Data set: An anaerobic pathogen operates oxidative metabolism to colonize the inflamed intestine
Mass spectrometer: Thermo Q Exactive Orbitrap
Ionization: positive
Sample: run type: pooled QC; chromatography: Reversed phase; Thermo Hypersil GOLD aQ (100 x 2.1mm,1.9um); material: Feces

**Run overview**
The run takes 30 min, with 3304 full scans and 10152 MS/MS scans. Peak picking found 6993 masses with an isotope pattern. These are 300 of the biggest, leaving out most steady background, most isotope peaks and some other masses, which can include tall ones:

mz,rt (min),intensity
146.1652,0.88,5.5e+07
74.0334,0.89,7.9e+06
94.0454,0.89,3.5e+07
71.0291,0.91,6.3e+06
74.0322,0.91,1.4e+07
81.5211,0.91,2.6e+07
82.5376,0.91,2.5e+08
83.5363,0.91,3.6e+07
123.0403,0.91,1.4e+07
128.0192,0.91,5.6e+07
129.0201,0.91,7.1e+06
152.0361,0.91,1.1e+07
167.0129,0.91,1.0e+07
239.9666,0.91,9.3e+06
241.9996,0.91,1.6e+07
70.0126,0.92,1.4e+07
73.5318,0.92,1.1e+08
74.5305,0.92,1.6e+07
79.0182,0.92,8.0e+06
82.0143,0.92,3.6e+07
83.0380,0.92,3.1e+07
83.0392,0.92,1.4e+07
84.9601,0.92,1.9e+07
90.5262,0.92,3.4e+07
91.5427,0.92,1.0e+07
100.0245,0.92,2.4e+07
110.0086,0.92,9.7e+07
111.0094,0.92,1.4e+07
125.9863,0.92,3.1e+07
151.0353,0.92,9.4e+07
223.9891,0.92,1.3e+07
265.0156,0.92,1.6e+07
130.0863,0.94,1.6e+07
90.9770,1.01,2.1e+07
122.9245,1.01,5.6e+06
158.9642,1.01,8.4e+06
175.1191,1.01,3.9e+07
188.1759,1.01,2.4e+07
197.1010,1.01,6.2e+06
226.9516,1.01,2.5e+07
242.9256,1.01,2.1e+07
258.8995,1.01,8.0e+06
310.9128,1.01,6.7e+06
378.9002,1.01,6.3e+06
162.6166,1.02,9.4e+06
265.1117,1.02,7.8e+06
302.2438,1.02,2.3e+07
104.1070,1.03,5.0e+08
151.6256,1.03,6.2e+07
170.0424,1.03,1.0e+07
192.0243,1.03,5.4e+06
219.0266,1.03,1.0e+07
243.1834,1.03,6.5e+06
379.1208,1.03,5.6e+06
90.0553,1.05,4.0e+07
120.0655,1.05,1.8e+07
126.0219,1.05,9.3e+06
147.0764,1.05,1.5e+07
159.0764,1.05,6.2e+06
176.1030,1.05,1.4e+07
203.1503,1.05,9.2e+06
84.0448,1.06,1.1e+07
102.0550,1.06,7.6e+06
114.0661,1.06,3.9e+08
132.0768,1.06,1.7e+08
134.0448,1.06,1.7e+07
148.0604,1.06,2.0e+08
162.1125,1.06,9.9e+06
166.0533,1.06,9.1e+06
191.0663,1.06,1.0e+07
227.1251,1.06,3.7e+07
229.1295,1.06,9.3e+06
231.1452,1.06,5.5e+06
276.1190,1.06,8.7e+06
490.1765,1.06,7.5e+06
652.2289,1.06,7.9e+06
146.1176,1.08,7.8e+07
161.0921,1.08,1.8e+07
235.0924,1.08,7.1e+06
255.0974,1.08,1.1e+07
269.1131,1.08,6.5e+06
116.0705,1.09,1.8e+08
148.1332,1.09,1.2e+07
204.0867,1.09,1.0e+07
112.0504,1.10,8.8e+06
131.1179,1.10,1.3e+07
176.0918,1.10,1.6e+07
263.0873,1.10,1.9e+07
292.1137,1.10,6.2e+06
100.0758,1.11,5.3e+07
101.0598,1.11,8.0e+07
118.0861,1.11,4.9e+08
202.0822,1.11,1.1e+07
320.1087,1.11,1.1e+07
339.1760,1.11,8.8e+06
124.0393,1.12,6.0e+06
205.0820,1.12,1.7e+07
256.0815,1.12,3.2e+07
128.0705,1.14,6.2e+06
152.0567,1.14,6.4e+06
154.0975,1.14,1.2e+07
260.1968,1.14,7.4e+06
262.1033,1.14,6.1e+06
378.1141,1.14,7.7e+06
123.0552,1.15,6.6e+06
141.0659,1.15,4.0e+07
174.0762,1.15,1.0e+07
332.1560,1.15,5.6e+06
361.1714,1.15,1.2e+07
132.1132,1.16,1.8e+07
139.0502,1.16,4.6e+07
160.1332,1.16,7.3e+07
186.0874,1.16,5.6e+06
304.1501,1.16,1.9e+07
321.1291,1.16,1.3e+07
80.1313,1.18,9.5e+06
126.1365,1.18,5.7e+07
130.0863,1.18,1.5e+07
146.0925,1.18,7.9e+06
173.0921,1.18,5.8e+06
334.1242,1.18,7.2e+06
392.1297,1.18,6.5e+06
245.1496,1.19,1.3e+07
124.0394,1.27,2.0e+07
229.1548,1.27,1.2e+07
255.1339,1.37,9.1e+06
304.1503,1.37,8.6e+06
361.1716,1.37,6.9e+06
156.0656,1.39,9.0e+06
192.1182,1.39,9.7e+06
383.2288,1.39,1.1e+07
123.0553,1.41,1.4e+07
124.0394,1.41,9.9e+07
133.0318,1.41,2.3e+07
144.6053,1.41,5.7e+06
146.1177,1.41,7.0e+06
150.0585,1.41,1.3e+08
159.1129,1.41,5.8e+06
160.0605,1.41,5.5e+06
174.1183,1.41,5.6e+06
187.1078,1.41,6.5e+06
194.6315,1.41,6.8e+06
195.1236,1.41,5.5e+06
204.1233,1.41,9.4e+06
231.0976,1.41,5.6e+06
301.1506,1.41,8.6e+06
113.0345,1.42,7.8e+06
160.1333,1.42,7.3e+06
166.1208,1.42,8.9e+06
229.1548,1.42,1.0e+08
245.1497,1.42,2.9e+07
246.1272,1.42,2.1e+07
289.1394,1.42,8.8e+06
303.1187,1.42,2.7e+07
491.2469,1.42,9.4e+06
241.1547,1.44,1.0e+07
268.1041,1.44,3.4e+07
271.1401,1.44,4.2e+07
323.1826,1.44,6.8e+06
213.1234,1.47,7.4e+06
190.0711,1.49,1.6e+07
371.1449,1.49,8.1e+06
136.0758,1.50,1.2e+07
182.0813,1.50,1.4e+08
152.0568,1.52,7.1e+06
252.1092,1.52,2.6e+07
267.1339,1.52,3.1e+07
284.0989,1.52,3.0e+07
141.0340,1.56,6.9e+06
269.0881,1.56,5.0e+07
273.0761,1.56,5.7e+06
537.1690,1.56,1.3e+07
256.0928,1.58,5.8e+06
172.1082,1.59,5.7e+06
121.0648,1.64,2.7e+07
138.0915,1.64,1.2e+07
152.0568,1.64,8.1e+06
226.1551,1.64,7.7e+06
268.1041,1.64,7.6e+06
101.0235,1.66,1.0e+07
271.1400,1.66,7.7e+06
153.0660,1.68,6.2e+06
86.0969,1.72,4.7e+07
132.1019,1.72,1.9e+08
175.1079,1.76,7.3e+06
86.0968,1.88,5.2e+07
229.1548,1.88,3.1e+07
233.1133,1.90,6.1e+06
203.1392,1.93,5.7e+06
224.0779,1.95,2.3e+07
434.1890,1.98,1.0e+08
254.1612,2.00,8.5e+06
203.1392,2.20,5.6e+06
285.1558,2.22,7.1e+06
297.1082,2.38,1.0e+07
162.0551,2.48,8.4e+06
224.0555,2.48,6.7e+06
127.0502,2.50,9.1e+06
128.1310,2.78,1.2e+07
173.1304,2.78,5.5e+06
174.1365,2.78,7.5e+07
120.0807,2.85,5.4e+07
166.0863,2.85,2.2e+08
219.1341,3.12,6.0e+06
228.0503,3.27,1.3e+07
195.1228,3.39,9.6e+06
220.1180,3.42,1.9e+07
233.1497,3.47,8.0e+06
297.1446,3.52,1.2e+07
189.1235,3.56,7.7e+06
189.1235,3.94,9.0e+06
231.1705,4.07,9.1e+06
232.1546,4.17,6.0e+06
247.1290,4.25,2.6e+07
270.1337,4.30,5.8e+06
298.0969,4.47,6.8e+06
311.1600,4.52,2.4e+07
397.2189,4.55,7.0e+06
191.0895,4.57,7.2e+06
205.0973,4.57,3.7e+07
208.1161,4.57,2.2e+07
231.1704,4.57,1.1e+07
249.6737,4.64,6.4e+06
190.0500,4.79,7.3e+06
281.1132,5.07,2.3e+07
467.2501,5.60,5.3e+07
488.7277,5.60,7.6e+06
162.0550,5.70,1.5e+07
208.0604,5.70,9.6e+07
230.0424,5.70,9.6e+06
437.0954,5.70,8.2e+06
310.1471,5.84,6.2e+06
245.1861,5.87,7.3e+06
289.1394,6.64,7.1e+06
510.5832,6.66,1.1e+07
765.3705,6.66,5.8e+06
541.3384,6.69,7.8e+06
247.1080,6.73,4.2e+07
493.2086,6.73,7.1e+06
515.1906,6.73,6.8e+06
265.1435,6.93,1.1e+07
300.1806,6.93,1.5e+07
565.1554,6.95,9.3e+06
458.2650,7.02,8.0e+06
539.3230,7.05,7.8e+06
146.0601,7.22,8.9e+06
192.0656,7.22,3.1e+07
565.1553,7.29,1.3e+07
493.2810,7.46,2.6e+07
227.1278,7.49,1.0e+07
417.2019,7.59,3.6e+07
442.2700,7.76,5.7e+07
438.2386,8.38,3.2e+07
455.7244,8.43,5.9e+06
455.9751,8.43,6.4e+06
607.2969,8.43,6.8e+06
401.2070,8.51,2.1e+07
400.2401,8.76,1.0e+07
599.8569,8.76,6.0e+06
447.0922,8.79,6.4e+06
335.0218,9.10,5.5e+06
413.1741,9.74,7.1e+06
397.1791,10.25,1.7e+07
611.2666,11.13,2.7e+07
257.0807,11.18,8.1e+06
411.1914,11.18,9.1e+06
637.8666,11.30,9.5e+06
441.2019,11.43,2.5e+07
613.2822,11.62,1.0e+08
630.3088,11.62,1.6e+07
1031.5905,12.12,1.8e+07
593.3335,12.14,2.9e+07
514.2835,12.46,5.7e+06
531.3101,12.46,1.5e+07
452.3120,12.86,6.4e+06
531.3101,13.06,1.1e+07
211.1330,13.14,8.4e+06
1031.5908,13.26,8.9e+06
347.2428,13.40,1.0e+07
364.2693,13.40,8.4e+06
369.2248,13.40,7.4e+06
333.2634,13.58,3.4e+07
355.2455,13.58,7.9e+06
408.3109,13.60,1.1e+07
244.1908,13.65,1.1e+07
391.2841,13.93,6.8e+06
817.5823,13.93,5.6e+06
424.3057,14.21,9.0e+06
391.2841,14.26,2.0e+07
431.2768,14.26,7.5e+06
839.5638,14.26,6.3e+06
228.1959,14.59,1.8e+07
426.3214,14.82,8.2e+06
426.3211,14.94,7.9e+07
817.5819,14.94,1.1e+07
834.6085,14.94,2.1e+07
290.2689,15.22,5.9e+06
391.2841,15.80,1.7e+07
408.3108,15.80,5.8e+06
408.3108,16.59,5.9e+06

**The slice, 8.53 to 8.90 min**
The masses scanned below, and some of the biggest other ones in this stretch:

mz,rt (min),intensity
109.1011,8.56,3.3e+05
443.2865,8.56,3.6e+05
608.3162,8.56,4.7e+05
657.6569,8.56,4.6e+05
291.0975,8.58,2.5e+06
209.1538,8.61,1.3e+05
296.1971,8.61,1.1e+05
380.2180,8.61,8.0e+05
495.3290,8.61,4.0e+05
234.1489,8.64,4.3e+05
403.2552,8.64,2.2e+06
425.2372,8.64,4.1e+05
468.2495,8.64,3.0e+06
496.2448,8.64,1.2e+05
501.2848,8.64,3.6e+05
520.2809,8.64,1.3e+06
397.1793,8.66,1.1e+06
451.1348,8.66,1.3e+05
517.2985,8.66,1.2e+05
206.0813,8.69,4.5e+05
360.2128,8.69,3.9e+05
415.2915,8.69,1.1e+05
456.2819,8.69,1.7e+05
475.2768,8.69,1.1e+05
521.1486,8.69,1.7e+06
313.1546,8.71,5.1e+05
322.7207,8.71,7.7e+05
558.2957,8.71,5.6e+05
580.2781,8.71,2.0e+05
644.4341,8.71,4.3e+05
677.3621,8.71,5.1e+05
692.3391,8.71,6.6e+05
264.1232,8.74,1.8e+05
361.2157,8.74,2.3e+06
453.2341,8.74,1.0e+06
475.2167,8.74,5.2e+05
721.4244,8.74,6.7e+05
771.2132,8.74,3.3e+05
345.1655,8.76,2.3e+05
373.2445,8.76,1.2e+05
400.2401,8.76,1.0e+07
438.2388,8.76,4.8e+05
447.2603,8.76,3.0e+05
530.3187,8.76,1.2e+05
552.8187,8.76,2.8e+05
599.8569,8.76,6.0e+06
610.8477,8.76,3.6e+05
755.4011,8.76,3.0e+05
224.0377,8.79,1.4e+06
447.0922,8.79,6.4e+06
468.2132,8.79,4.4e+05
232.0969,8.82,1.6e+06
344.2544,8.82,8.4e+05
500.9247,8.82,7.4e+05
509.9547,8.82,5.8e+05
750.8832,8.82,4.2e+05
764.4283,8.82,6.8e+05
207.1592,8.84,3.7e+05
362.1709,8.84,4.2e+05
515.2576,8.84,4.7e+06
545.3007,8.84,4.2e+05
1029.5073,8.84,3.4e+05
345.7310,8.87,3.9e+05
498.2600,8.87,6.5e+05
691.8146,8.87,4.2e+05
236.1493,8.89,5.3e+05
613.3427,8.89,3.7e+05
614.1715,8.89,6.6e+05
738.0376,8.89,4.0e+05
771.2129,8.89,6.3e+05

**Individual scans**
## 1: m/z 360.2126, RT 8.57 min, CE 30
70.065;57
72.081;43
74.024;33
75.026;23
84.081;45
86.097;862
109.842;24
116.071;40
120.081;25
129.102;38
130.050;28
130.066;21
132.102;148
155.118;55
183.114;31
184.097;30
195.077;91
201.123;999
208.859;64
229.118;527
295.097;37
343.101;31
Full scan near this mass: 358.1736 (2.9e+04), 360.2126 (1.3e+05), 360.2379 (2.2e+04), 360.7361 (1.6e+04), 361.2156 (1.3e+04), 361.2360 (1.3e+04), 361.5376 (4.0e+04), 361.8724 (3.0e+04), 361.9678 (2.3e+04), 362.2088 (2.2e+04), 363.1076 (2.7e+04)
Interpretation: [M+H]+ of C16H29N3O6; a weak lead is Asp-Ile-Ile, CCC(C)C(NC(=O)C(NC(=O)C(N)CC(=O)O)C(C)CC)C(=O)O or something close to it.
Fragment ions:
  229.118: C10H17N2O4+
  201.123: C9H17N2O3+
  195.077: C9H11N2O3+
  155.118: C8H15N2O+
  132.102: C6H14NO2+
  86.097: C5H12N+
  84.081: C5H10N+
  72.081: C4H10N+
  70.065: C4H8N+

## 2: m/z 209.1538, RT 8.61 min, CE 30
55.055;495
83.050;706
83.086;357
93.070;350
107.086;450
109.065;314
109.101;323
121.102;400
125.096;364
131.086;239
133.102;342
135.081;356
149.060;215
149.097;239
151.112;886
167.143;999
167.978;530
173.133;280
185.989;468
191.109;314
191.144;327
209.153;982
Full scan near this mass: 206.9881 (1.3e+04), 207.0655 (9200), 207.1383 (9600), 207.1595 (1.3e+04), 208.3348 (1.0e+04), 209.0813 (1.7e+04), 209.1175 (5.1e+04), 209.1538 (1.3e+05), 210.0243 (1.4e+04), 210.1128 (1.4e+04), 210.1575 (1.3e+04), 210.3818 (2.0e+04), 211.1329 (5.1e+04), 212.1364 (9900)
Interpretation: Ion formula C13H21O2+; adduct and structure open.
Fragment ions:
  209.153: C13H21O2+ precursor
  191.144: C13H19O+
  173.133: C13H17+
  167.143: C11H19O+
  151.112: C10H15O+
  149.097: C10H13O+
  135.081: C9H11O+
  133.102: C10H13+
  131.086: C10H11+
  125.096: C8H13O+
  121.102: C9H13+
  109.101: C8H13+
  109.065: C7H9O+
  107.086: C8H11+
  93.070: C7H9+
  83.086: C6H11+
  83.050: C5H7O+
  55.055: C4H7+

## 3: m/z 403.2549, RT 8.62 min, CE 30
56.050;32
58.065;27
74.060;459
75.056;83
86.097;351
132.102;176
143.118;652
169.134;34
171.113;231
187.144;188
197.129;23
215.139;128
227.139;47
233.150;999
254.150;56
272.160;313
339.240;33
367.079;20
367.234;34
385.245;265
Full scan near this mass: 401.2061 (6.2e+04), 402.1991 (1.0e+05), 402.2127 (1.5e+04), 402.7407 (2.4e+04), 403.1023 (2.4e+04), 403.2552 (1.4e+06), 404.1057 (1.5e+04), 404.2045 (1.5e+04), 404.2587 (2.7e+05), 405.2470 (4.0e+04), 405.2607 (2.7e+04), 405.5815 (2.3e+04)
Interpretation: Likely formula C18H34N4O6 ([M+H]+, ion C18H35N4O6+).
Fragment ions:
  385.245: C18H33N4O5+
  272.160: C12H22N3O4+
  254.150: C12H20N3O3+
  233.150: C10H21N2O4+
  227.139: C11H19N2O3+
  215.139: C10H19N2O3+
  187.144: C9H19N2O2+
  171.113: C8H15N2O2+
  143.118: C7H15N2O+
  132.102: C6H14NO2+
  86.097: C5H12N+
  75.056: C2H7N2O+
  74.060: C3H8NO+

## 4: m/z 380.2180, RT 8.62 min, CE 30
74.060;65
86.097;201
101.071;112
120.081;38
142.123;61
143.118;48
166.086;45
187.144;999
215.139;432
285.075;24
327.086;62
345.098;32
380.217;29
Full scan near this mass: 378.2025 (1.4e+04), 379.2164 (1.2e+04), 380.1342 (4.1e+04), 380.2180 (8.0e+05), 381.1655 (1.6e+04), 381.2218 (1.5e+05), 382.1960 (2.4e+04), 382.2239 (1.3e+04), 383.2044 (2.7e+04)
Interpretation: Likely formula C19H29N3O5 ([M+H]+, ion C19H30N3O5+).
Fragment ions:
  380.217: C19H30N3O5+ precursor
  215.139: C10H19N2O3+
  187.144: C9H19N2O2+
  166.086: C9H12NO2+
  143.118: C7H15N2O+
  142.123: C8H16NO+
  101.071: C4H9N2O+
  86.097: C5H12N+
  74.060: C3H8NO+
Candidates for C19H29N3O5 [M+H]+, with the chance of each:
  Thr-Ile-Phe, CCC(C)C(NC(=O)C(N)C(C)O)C(=O)NC(Cc1ccccc1)C(=O)O: 44%
  Thr-Leu-Phe, CC(C)CC(NC(=O)C(N)C(C)O)C(=O)NC(Cc1ccccc1)C(=O)O: 7%
  other: 49%

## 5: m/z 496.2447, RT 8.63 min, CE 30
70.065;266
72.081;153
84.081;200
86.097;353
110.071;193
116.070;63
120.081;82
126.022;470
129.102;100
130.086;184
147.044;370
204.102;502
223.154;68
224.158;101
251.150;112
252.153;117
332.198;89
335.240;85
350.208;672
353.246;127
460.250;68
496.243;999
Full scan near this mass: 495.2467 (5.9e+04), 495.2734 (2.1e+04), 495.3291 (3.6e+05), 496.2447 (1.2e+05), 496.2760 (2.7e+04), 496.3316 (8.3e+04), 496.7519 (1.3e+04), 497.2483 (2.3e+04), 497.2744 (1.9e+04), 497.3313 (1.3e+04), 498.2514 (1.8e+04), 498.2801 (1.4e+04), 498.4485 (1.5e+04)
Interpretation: By mass alone: 130.086 C6H12NO2+, 129.102 C6H13N2O+, 120.081 C8H10N+, 110.071 C5H8N3+, 86.097 C5H12N+, 84.081 C5H10N+, 72.081 C4H10N+, 70.065 C4H8N+. Possible markers: 110.071 (histidine immonium), 86.097 (leucine or isoleucine immonium), 84.081 (lysine or pipecolate immonium). The spectrum may be mixed.

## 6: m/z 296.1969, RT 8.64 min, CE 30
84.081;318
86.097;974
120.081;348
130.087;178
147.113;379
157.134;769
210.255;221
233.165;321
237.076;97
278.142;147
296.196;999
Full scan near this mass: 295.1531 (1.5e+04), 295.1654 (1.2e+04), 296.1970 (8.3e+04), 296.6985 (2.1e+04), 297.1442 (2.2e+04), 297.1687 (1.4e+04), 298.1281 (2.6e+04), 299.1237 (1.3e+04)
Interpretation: Ion formula C15H26N3O3+; adduct and structure open.
Fragment ions:
  296.196: C15H26N3O3+ precursor
  233.165: C14H21N2O+
  157.134: C8H17N2O+
  147.113: C6H15N2O2+
  130.087: C6H12NO2+
  120.081: C8H10N+
  86.097: C5H12N+
  84.081: C5H10N+
Candidates for C15H22N2O3 [M+NH4]+, with the chance of each:
  H-Leu-Phe-OH, CC(C)CC(N)C(=O)NC(Cc1ccccc1)C(=O)O: 20%
  other: 80%

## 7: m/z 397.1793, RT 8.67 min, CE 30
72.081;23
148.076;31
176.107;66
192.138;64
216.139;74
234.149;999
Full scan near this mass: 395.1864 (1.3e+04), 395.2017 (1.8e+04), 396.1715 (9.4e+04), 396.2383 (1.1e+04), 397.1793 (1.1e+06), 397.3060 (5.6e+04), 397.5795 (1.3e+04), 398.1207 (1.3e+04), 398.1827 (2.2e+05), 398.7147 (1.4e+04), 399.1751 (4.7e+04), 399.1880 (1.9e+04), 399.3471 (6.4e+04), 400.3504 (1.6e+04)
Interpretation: Likely formula C19H28N2O5S ([M+H]+, ion C19H29N2O5S+).
Fragment ions:
  234.149: C14H20NO2+
  216.139: C14H18NO+
  192.138: C12H18NO+
  176.107: C11H14NO+

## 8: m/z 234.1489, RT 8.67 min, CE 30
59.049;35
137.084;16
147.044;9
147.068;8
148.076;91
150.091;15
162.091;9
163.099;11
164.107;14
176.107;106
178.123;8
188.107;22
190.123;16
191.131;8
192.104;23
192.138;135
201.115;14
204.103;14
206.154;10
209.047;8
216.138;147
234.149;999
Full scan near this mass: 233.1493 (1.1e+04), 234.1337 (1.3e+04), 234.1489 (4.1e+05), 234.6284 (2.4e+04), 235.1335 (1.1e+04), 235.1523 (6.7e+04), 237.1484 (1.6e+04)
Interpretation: Ion formula C14H20NO2+; adduct and structure open.
Fragment ions:
  234.149: C14H20NO2+ precursor
  216.138: C14H18NO+
  206.154: C13H20NO+
  204.103: C12H14NO2+
  192.138: C12H18NO+
  190.123: C12H16NO+
  188.107: C12H14NO+
  178.123: C11H16NO+
  176.107: C11H14NO+
  164.107: C10H14NO+
  162.091: C10H12NO+
  150.091: C9H12NO+
  148.076: C9H10NO+
  147.044: C9H7O2+
  137.084: C8H11NO+•
  59.049: C3H7O+

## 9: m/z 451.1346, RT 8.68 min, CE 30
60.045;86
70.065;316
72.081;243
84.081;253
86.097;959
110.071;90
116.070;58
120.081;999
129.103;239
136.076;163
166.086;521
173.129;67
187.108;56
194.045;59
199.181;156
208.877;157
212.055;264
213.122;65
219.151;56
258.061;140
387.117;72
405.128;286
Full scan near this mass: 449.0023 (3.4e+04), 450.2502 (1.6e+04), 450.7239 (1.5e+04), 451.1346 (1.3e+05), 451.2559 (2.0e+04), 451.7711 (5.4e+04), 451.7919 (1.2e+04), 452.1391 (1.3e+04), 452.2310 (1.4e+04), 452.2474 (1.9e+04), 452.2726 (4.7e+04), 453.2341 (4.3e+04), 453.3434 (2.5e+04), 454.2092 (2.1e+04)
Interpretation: Formula C20H22N2O10 ([M+H]+), rings plus double bonds: 11. No structure assigned.
Fragment ions:
  258.061: C10H12NO7+
  212.055: C9H10NO5+
  194.045: C9H8NO4+
  187.108: C8H15N2O3+
  173.129: C8H17N2O2+
  166.086: C9H12NO2+
  136.076: C8H10NO+
  129.103: C6H13N2O+
  120.081: C8H10N+
  116.070: C5H10NO2+
  86.097: C5H12N+
  84.081: C5H10N+
  72.081: C4H10N+
  70.065: C4H8N+
  60.045: C2H6NO+

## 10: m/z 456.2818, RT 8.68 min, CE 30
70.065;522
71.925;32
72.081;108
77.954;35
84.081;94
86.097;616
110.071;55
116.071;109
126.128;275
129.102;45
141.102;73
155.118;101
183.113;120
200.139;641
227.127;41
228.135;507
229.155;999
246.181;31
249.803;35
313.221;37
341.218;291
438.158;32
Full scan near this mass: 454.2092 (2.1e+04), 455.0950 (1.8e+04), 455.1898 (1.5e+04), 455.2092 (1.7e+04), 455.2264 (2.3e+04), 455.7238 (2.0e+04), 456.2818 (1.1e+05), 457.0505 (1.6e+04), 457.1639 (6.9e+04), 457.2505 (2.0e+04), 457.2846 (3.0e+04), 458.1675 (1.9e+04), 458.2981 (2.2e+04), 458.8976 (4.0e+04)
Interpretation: Likely formula C21H37N5O6 ([M+H]+, ion C21H38N5O6+).
Fragment ions:
  341.218: C16H29N4O4+
  229.155: C11H21N2O3+
  228.135: C10H18N3O3+
  227.127: C12H19O4+
  200.139: C9H18N3O2+
  183.113: C9H15N2O2+
  155.118: C8H15N2O+
  141.102: C7H13N2O+
  129.102: C6H13N2O+
  126.128: C8H16N+
  116.071: C5H10NO2+
  110.071: C5H8N3+
  86.097: C5H12N+
  84.081: C5H10N+
  72.081: C4H10N+
  70.065: C4H8N+

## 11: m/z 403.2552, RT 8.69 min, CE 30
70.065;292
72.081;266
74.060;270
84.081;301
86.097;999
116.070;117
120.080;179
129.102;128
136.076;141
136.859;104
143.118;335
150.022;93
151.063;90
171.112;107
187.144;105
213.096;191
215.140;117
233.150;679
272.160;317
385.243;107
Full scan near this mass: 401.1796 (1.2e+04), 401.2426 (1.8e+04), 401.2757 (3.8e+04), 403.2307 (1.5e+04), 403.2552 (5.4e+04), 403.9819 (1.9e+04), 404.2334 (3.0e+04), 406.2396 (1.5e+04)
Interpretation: Likely formula C18H34N4O6 ([M+H]+, ion C18H35N4O6+).
Fragment ions:
  272.160: C12H22N3O4+
  233.150: C10H21N2O4+
  215.140: C10H19N2O3+
  187.144: C9H19N2O2+
  171.112: C8H15N2O2+
  143.118: C7H15N2O+
  136.076: C8H10NO+
  129.102: C6H13N2O+
  120.080: C8H10N+
  116.070: C5H10NO2+
  86.097: C5H12N+
  84.081: C5H10N+
  74.060: C3H8NO+
  72.081: C4H10N+
  70.065: C4H8N+

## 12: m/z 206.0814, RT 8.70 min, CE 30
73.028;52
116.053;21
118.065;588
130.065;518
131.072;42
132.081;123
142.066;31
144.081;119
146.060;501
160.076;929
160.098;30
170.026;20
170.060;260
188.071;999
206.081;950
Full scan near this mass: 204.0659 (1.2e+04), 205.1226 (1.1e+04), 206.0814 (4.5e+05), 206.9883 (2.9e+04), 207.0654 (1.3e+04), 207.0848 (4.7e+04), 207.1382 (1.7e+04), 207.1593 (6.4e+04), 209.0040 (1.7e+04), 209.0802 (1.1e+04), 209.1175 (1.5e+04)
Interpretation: C11H11NO3, seen as [M+H]+. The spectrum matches Indolelactic acid, O=C(O)C(O)Cc1c[nH]c2ccccc12 (MSI level 2). Stereochemistry is not determined.
Fragment ions:
  206.081: C11H12NO3+ precursor
  188.071: C11H10NO2+
  170.060: C11H8NO+
  160.076: C10H10NO+
  146.060: C9H8NO+
  144.081: C10H10N+
  142.066: C10H8N+
  132.081: C9H10N+ (piece *Cc1c[nH]c2ccccc12)
  130.065: C9H8N+ indolylmethyl (quinolinium)
  118.065: C8H8N+ (piece *c1c[nH]c2ccccc12)

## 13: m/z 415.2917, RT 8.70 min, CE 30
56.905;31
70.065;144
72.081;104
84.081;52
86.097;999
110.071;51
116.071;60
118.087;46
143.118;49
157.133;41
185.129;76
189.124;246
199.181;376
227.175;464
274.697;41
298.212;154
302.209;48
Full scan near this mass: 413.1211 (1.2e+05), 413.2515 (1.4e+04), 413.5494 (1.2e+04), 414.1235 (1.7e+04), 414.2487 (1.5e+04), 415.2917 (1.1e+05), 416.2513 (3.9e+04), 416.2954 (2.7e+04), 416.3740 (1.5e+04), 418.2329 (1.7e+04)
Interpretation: Likely formula C20H38N4O5 ([M+H]+, ion C20H39N4O5+).
Fragment ions:
  298.212: C15H28N3O3+
  227.175: C12H23N2O2+
  199.181: C11H23N2O+
  189.124: C8H17N2O3+
  185.129: C9H17N2O2+
  157.133: C8H17N2O+
  143.118: C7H15N2O+
  118.087: C5H12NO2+
  116.071: C5H10NO2+
  110.071: C5H8N3+
  86.097: C5H12N+
  84.081: C5H10N+
  72.081: C4H10N+
  70.065: C4H8N+

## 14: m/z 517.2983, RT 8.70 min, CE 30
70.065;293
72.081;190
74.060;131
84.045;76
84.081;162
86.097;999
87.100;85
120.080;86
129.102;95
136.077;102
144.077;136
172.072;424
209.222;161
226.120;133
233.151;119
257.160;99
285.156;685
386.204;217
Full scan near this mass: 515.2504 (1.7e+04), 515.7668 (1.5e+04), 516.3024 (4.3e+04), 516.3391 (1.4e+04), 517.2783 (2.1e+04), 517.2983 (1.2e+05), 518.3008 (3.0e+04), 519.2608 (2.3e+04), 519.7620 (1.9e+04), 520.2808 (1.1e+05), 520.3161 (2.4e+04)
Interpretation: Likely formula C22H40N6O8 ([M+H]+, ion C22H41N6O8+).
Fragment ions:
  386.204: C16H28N5O6+
  257.160: C11H21N4O3+
  172.072: C6H10N3O3+
  144.077: C5H10N3O2+
  129.102: C6H13N2O+
  120.080: C8H10N+
  86.097: C5H12N+
  84.081: C5H10N+
  84.045: C4H6NO+
  74.060: C3H8NO+
  72.081: C4H10N+
  70.065: C4H8N+

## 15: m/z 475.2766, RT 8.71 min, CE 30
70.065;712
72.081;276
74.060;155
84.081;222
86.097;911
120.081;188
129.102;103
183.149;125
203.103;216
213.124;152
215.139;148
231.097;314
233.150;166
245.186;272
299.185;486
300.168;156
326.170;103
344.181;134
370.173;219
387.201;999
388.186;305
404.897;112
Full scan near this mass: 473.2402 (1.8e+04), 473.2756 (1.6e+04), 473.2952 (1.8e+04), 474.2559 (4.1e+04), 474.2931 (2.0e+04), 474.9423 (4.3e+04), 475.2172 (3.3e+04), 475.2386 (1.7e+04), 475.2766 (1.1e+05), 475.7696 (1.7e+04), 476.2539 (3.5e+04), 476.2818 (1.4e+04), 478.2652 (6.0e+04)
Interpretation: Ion formula probably C21H39N4O8+. The spectrum may be mixed.
Fragment ions:
  370.173: C17H26N2O7+•
  300.168: C14H24N2O5+•
  299.185: C16H27O5+
  245.186: C12H25N2O3+
  233.150: C10H21N2O4+
  231.097: C9H15N2O5+
  215.139: C10H19N2O3+
  213.124: C10H17N2O3+
  203.103: C8H15N2O4+
  183.149: C10H19N2O+
  129.102: C6H13N2O+
  120.081: C8H10N+
  86.097: C5H12N+
  84.081: C5H10N+
  74.060: C3H8NO+
  72.081: C4H10N+
  70.065: C4H8N+

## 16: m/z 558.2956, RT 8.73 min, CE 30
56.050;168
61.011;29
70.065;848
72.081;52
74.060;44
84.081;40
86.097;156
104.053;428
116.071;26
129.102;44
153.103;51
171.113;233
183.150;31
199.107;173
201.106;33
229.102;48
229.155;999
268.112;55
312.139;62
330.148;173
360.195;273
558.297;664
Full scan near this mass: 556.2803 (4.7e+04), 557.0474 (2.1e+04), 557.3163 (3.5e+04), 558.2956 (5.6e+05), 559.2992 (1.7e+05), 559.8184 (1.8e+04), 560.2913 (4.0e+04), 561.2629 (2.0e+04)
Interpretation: Likely formula C25H43N5O7S ([M+H]+, ion C25H44N5O7S+). Likely class: Polypeptides.
Fragment ions:
  558.297: C25H44N5O7S+ precursor
  330.148: C14H24N3O4S+
  312.139: C14H22N3O3S+
  229.155: C11H21N2O3+
  199.107: C9H15N2O3+
  171.113: C8H15N2O2+
  153.103: C8H13N2O+
  129.102: C6H13N2O+
  104.053: C4H10NS+
  86.097: C5H12N+
  84.081: C5H10N+
  74.060: C3H8NO+
  72.081: C4H10N+
  70.065: C4H8N+
  56.050: C3H6N+
Candidates for C25H43N5O7S [M+H]+, with the chance of each:
  CCC(C)C(NC(=O)C1CCCN1C(=O)C(CCSC)NC(=O)C1CCCN1C(=O)C(N)C(C)O)C(=O)O (in silico): 18%
  other: 82%

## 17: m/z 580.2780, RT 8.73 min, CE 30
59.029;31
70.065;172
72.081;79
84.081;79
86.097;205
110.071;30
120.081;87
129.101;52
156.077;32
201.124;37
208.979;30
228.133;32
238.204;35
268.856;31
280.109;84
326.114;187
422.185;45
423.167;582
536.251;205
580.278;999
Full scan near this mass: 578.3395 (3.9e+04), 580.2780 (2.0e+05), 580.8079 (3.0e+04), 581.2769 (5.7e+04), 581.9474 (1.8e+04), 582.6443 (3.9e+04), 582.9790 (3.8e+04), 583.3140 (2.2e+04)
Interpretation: Elutes with scan 16, and the two masses fit one molecule, C25H43N5O7S, as [M+H]+ there and [M+Na]+ here. That would make the ion C25H43N5NaO7S+.
Fragment ions:
  580.278: C25H43N5NaO7S+ precursor
  536.251: C23H39N5NaO6S+
  423.167: C17H28N4NaO5S+
  326.114: C9H20N5O6S+
  201.124: C9H17N2O3+
  156.077: C6H10N3O2+
  129.101: C6H13N2O+
  120.081: C8H10N+
  110.071: C5H8N3+
  86.097: C5H12N+
  84.081: C5H10N+
  72.081: C4H10N+
  70.065: C4H8N+

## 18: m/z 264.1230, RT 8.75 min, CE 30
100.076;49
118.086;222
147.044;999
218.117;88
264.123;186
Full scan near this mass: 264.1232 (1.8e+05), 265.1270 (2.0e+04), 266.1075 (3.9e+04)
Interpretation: Likely formula C14H17NO4 ([M+H]+, ion C14H18NO4+).
Fragment ions:
  264.123: C14H18NO4+ precursor
  218.117: C13H16NO2+
  147.044: C9H7O2+
  118.086: C5H12NO2+
  100.076: C5H10NO+
Candidates for C14H17NO4 [M+H]+, with the chance of each:
  CN(CCCC(=O)O)C(=O)C=Cc1ccc(O)cc1: 24%
  other: 76%

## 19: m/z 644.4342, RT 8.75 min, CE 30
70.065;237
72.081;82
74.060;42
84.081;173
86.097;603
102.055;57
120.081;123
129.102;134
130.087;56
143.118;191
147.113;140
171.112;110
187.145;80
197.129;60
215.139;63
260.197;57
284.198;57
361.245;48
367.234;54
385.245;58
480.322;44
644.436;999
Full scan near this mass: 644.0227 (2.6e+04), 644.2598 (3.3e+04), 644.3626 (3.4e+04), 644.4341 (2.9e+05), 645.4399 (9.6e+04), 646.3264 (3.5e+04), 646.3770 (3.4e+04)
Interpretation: Likely formula C30H57N7O8 ([M+H]+, ion C30H58N7O8+).
Fragment ions:
  644.436: C30H58N7O8+ precursor
  385.245: C18H33N4O5+
  361.245: C16H33N4O5+
  284.198: C14H26N3O3+
  260.197: C12H26N3O3+
  215.139: C10H19N2O3+
  197.129: C10H17N2O2+
  187.145: C9H19N2O2+
  171.112: C8H15N2O2+
  147.113: C6H15N2O2+
  143.118: C7H15N2O+
  130.087: C6H12NO2+
  129.102: C6H13N2O+
  120.081: C8H10N+
  102.055: C4H8NO2+
  86.097: C5H12N+
  84.081: C5H10N+
  74.060: C3H8NO+
  72.081: C4H10N+
  70.065: C4H8N+

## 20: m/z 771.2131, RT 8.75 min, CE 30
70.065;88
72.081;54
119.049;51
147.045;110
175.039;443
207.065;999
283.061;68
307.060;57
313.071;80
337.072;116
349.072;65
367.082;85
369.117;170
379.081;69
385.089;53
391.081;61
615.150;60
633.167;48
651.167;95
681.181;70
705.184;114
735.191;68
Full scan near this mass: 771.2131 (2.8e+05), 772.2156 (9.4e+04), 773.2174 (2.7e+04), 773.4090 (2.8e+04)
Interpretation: Ion formula C37H39O18+; adduct and structure open. Likely class: Flavonoids.
Fragment ions:
  735.191: C37H35O16+
  705.184: C36H33O15+
  681.181: C34H33O15+
  633.167: C26H33O18+
  391.081: C22H15O7+
  379.081: C21H15O7+
  369.117: C17H21O9+
  367.082: C20H15O7+
  313.071: C17H13O6+
  307.060: C18H11O5+
  283.061: C16H11O5+
  207.065: C11H11O4+
  175.039: C10H7O3+
  147.045: C9H7O2+
  119.049: C8H7O+

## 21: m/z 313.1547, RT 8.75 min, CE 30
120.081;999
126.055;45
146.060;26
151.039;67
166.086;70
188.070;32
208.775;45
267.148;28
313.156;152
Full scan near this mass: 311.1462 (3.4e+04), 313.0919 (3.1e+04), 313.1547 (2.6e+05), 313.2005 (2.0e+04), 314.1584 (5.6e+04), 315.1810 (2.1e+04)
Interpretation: Phe-Phe, NC(Cc1ccccc1)C(=O)NC(Cc1ccccc1)C(=O)O or a close isomer (C18H20N2O3, [M+H]+).
Fragment ions:
  313.156: C18H21N2O3+ precursor
  166.086: C9H12NO2+
  151.039: C8H7O3+
  126.055: C6H8NO2+
  120.081: C8H10N+

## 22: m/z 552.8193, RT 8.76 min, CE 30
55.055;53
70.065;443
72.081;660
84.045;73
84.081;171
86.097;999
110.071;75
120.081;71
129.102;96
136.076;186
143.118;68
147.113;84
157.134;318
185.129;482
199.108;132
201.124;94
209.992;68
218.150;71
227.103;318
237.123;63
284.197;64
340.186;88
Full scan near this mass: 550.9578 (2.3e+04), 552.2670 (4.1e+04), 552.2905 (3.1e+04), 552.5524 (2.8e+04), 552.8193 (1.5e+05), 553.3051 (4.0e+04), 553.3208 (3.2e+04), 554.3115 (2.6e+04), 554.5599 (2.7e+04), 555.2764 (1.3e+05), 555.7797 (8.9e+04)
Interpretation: By mass alone: 157.134 C8H17N2O+, 147.113 C6H15N2O2+, 143.118 C7H15N2O+, 136.076 C8H10NO+, 129.102 C6H13N2O+, 120.081 C8H10N+, 110.071 C5H8N3+, 86.097 C5H12N+, 84.081 C5H10N+, 84.045 C4H6NO+, 72.081 C4H10N+, 70.065 C4H8N+, 55.055 C4H7+. Possible markers: 136.076 (tyrosine immonium), 86.097 (leucine or isoleucine immonium), 84.081 (lysine or pipecolate immonium). The spectrum may be mixed.

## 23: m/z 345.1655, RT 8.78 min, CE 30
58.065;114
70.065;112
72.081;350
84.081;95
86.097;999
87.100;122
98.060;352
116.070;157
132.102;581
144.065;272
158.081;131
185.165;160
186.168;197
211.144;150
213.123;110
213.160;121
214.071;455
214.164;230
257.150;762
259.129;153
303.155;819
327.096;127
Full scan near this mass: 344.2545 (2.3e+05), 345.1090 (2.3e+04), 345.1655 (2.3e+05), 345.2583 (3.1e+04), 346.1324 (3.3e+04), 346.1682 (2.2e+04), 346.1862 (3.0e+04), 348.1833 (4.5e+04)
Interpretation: Likely formula C15H24N2O7 ([M+H]+, ion C15H25N2O7+).
Fragment ions:
  303.155: C13H23N2O6+
  259.129: C11H19N2O5+
  257.150: C12H21N2O4+
  214.071: C9H12NO5+
  213.160: C11H21N2O2+
  213.123: C10H17N2O3+
  211.144: C11H19N2O2+
  185.165: C10H21N2O+
  158.081: C7H12NO3+
  144.065: C6H10NO3+
  132.102: C6H14NO2+
  116.070: C5H10NO2+
  98.060: C5H8NO+
  86.097: C5H12N+
  84.081: C5H10N+
  72.081: C4H10N+
  70.065: C4H8N+
  58.065: C3H8N+

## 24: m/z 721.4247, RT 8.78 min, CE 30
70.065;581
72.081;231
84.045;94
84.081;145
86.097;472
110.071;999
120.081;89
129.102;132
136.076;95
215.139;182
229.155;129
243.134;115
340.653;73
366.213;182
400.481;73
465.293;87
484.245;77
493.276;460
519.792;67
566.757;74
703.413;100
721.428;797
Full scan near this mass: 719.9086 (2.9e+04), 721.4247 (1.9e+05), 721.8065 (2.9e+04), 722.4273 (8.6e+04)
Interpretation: Likely formula C34H56N8O9 ([M+H]+, ion C34H57N8O9+).
Fragment ions:
  721.428: C34H57N8O9+ precursor
  703.413: C34H55N8O8+
  493.276: C23H37N6O6+
  484.245: C26H34N3O6+
  366.213: C16H32NO8+
  243.134: C11H19N2O4+
  229.155: C11H21N2O3+
  215.139: C10H19N2O3+
  136.076: C8H10NO+
  129.102: C6H13N2O+
  120.081: C8H10N+
  110.071: C5H8N3+
  86.097: C5H12N+
  84.081: C5H10N+
  84.045: C4H6NO+
  72.081: C4H10N+
  70.065: C4H8N+

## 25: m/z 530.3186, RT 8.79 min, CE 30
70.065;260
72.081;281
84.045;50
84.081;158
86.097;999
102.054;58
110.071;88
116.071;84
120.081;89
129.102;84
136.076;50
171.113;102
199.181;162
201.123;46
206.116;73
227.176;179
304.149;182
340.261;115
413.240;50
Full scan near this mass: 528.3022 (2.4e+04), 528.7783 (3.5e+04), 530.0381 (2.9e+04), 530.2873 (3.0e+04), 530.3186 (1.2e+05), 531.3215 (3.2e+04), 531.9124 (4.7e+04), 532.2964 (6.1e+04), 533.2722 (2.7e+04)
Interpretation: Likely formula C24H43N5O8 ([M+H]+, ion C24H44N5O8+).
Fragment ions:
  413.240: C19H33N4O6+
  227.176: C12H23N2O2+
  201.123: C9H17N2O3+
  199.181: C11H23N2O+
  171.113: C8H15N2O2+
  136.076: C8H10NO+
  129.102: C6H13N2O+
  120.081: C8H10N+
  116.071: C5H10NO2+
  110.071: C5H8N3+
  102.054: C4H8NO2+
  86.097: C5H12N+
  84.081: C5H10N+
  84.045: C4H6NO+
  72.081: C4H10N+
  70.065: C4H8N+

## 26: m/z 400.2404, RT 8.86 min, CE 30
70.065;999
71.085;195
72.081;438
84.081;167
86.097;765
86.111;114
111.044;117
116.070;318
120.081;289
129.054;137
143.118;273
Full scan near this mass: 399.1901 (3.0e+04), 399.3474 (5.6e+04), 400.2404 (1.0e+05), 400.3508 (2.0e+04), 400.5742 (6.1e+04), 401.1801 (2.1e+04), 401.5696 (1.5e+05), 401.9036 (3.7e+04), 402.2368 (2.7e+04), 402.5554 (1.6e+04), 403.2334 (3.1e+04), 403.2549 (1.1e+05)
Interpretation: Likely multiply charged ion. Another ion of the same compound would help confirm this.

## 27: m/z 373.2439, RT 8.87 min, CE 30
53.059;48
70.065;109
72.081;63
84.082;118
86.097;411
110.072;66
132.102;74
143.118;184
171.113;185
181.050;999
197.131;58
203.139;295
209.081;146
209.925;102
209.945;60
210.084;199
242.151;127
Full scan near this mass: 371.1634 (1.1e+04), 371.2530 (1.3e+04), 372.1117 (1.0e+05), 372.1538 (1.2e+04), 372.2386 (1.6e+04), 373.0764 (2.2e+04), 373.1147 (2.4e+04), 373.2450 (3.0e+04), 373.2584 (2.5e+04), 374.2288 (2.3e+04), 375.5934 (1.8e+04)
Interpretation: Likely formula C17H32N4O5 ([M+H]+, ion C17H33N4O5+). A better scan would help confirm this. The spectrum may be mixed.
Fragment ions:
  242.151: C11H20N3O3+
  203.139: C9H19N2O3+
  181.050: C9H9O4+
  171.113: C8H15N2O2+
  143.118: C7H15N2O+
  132.102: C6H14NO2+
  110.072: C5H8N3+
  86.097: C5H12N+
  84.082: C5H10N+
  72.081: C4H10N+
  70.065: C4H8N+
Candidates for C17H32N4O5 [M+H]+, with the chance of each:
  CCC(C)C(NC(=O)C(C)NC(=O)C(N)C(C)C)C(=O)NC(C)C(=O)O: 8%
  CCC(C)C(NC(=O)C(NC(=O)C(C)N)C(C)C)C(=O)NC(C)C(=O)O: 5%
  CCC(C)C(NC(=O)CN)C(=O)NC(CC(C)C)C(=O)NC(C)C(=O)O: 4%
  other: 83%

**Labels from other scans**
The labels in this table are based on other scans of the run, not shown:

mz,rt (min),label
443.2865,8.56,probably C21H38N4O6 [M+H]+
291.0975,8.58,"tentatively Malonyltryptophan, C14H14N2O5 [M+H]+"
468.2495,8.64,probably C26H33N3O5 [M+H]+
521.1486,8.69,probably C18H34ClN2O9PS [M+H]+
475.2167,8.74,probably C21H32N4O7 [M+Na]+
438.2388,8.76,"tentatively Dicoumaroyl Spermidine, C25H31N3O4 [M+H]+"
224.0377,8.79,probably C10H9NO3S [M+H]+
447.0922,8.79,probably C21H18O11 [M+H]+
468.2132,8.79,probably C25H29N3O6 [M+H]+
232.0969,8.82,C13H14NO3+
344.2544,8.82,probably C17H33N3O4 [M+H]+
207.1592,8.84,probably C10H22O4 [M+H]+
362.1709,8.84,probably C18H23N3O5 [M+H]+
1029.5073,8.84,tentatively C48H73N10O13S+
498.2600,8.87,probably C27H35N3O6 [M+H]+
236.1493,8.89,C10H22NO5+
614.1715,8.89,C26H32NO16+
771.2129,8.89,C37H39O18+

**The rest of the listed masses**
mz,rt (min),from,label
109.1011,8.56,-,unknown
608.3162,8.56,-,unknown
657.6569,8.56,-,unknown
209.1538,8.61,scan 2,C13H21O2+
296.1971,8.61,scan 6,C15H26N3O3+
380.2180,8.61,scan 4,probably C19H29N3O5 [M+H]+
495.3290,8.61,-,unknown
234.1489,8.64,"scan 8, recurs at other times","C14H20NO2+ (perhaps background, or a peak's tail)"
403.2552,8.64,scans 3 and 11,probably C18H34N4O6 [M+H]+
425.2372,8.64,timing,probably [M+Na]+ of the molecule that gives 403.2552 (C18H34N4O6)
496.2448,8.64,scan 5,unknown
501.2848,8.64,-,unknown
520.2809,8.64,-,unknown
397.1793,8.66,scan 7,probably C19H28N2O5S [M+H]+
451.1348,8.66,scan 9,probably C20H22N2O10 [M+H]+
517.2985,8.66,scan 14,probably C22H40N6O8 [M+H]+
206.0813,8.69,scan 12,"putatively Indolelactic acid, C11H11NO3 [M+H]+"
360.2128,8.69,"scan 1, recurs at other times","tentatively Asp-Ile-Ile or an isomer, C16H29N3O6 [M+H]+ (perhaps background, or a peak's tail)"
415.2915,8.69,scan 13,probably C20H38N4O5 [M+H]+
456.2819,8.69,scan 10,probably C21H37N5O6 [M+H]+
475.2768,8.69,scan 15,tentatively C21H39N4O8+ (the spectrum may be mixed)
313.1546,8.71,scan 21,"Phe-Phe or an isomer, C18H20N2O3 [M+H]+"
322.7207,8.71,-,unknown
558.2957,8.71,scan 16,probably C25H43N5O7S [M+H]+
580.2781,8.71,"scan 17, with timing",probably [M+Na]+ of the molecule that gives 558.2957 (C25H43N5O7S)
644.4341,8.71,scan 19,probably C30H57N7O8 [M+H]+
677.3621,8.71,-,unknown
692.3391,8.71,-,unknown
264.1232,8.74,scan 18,probably C14H17NO4 [M+H]+
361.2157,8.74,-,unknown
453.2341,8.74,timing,probably [M+H]+ of the molecule that gives 475.2167 (C21H32N4O7)
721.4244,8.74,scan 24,probably C34H56N8O9 [M+H]+
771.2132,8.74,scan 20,C37H39O18+
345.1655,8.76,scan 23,probably C15H24N2O7 [M+H]+
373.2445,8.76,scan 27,probably C17H32N4O5 [M+H]+ (the spectrum may be mixed)
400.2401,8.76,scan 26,probably a multiply charged ion
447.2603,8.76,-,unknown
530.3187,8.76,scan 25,probably C24H43N5O8 [M+H]+
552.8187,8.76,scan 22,unknown
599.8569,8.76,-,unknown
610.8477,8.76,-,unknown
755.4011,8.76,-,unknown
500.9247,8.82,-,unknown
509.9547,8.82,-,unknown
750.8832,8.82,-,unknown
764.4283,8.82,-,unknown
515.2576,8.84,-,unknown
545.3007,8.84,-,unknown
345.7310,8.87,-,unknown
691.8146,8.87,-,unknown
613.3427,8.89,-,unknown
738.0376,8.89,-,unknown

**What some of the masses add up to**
- At 8.64 min, 2 masses probably come from one molecule, C18H34N4O6: 403.2552 [M+H]+ and 425.2372 [M+Na]+.
- At 8.71 min, 2 masses probably come from one molecule, C25H43N5O7S: 558.2957 [M+H]+ and 580.2781 [M+Na]+.
- At 8.74 min, 2 masses probably come from one molecule, C21H32N4O7: 475.2167 [M+Na]+ and 453.2341 [M+H]+.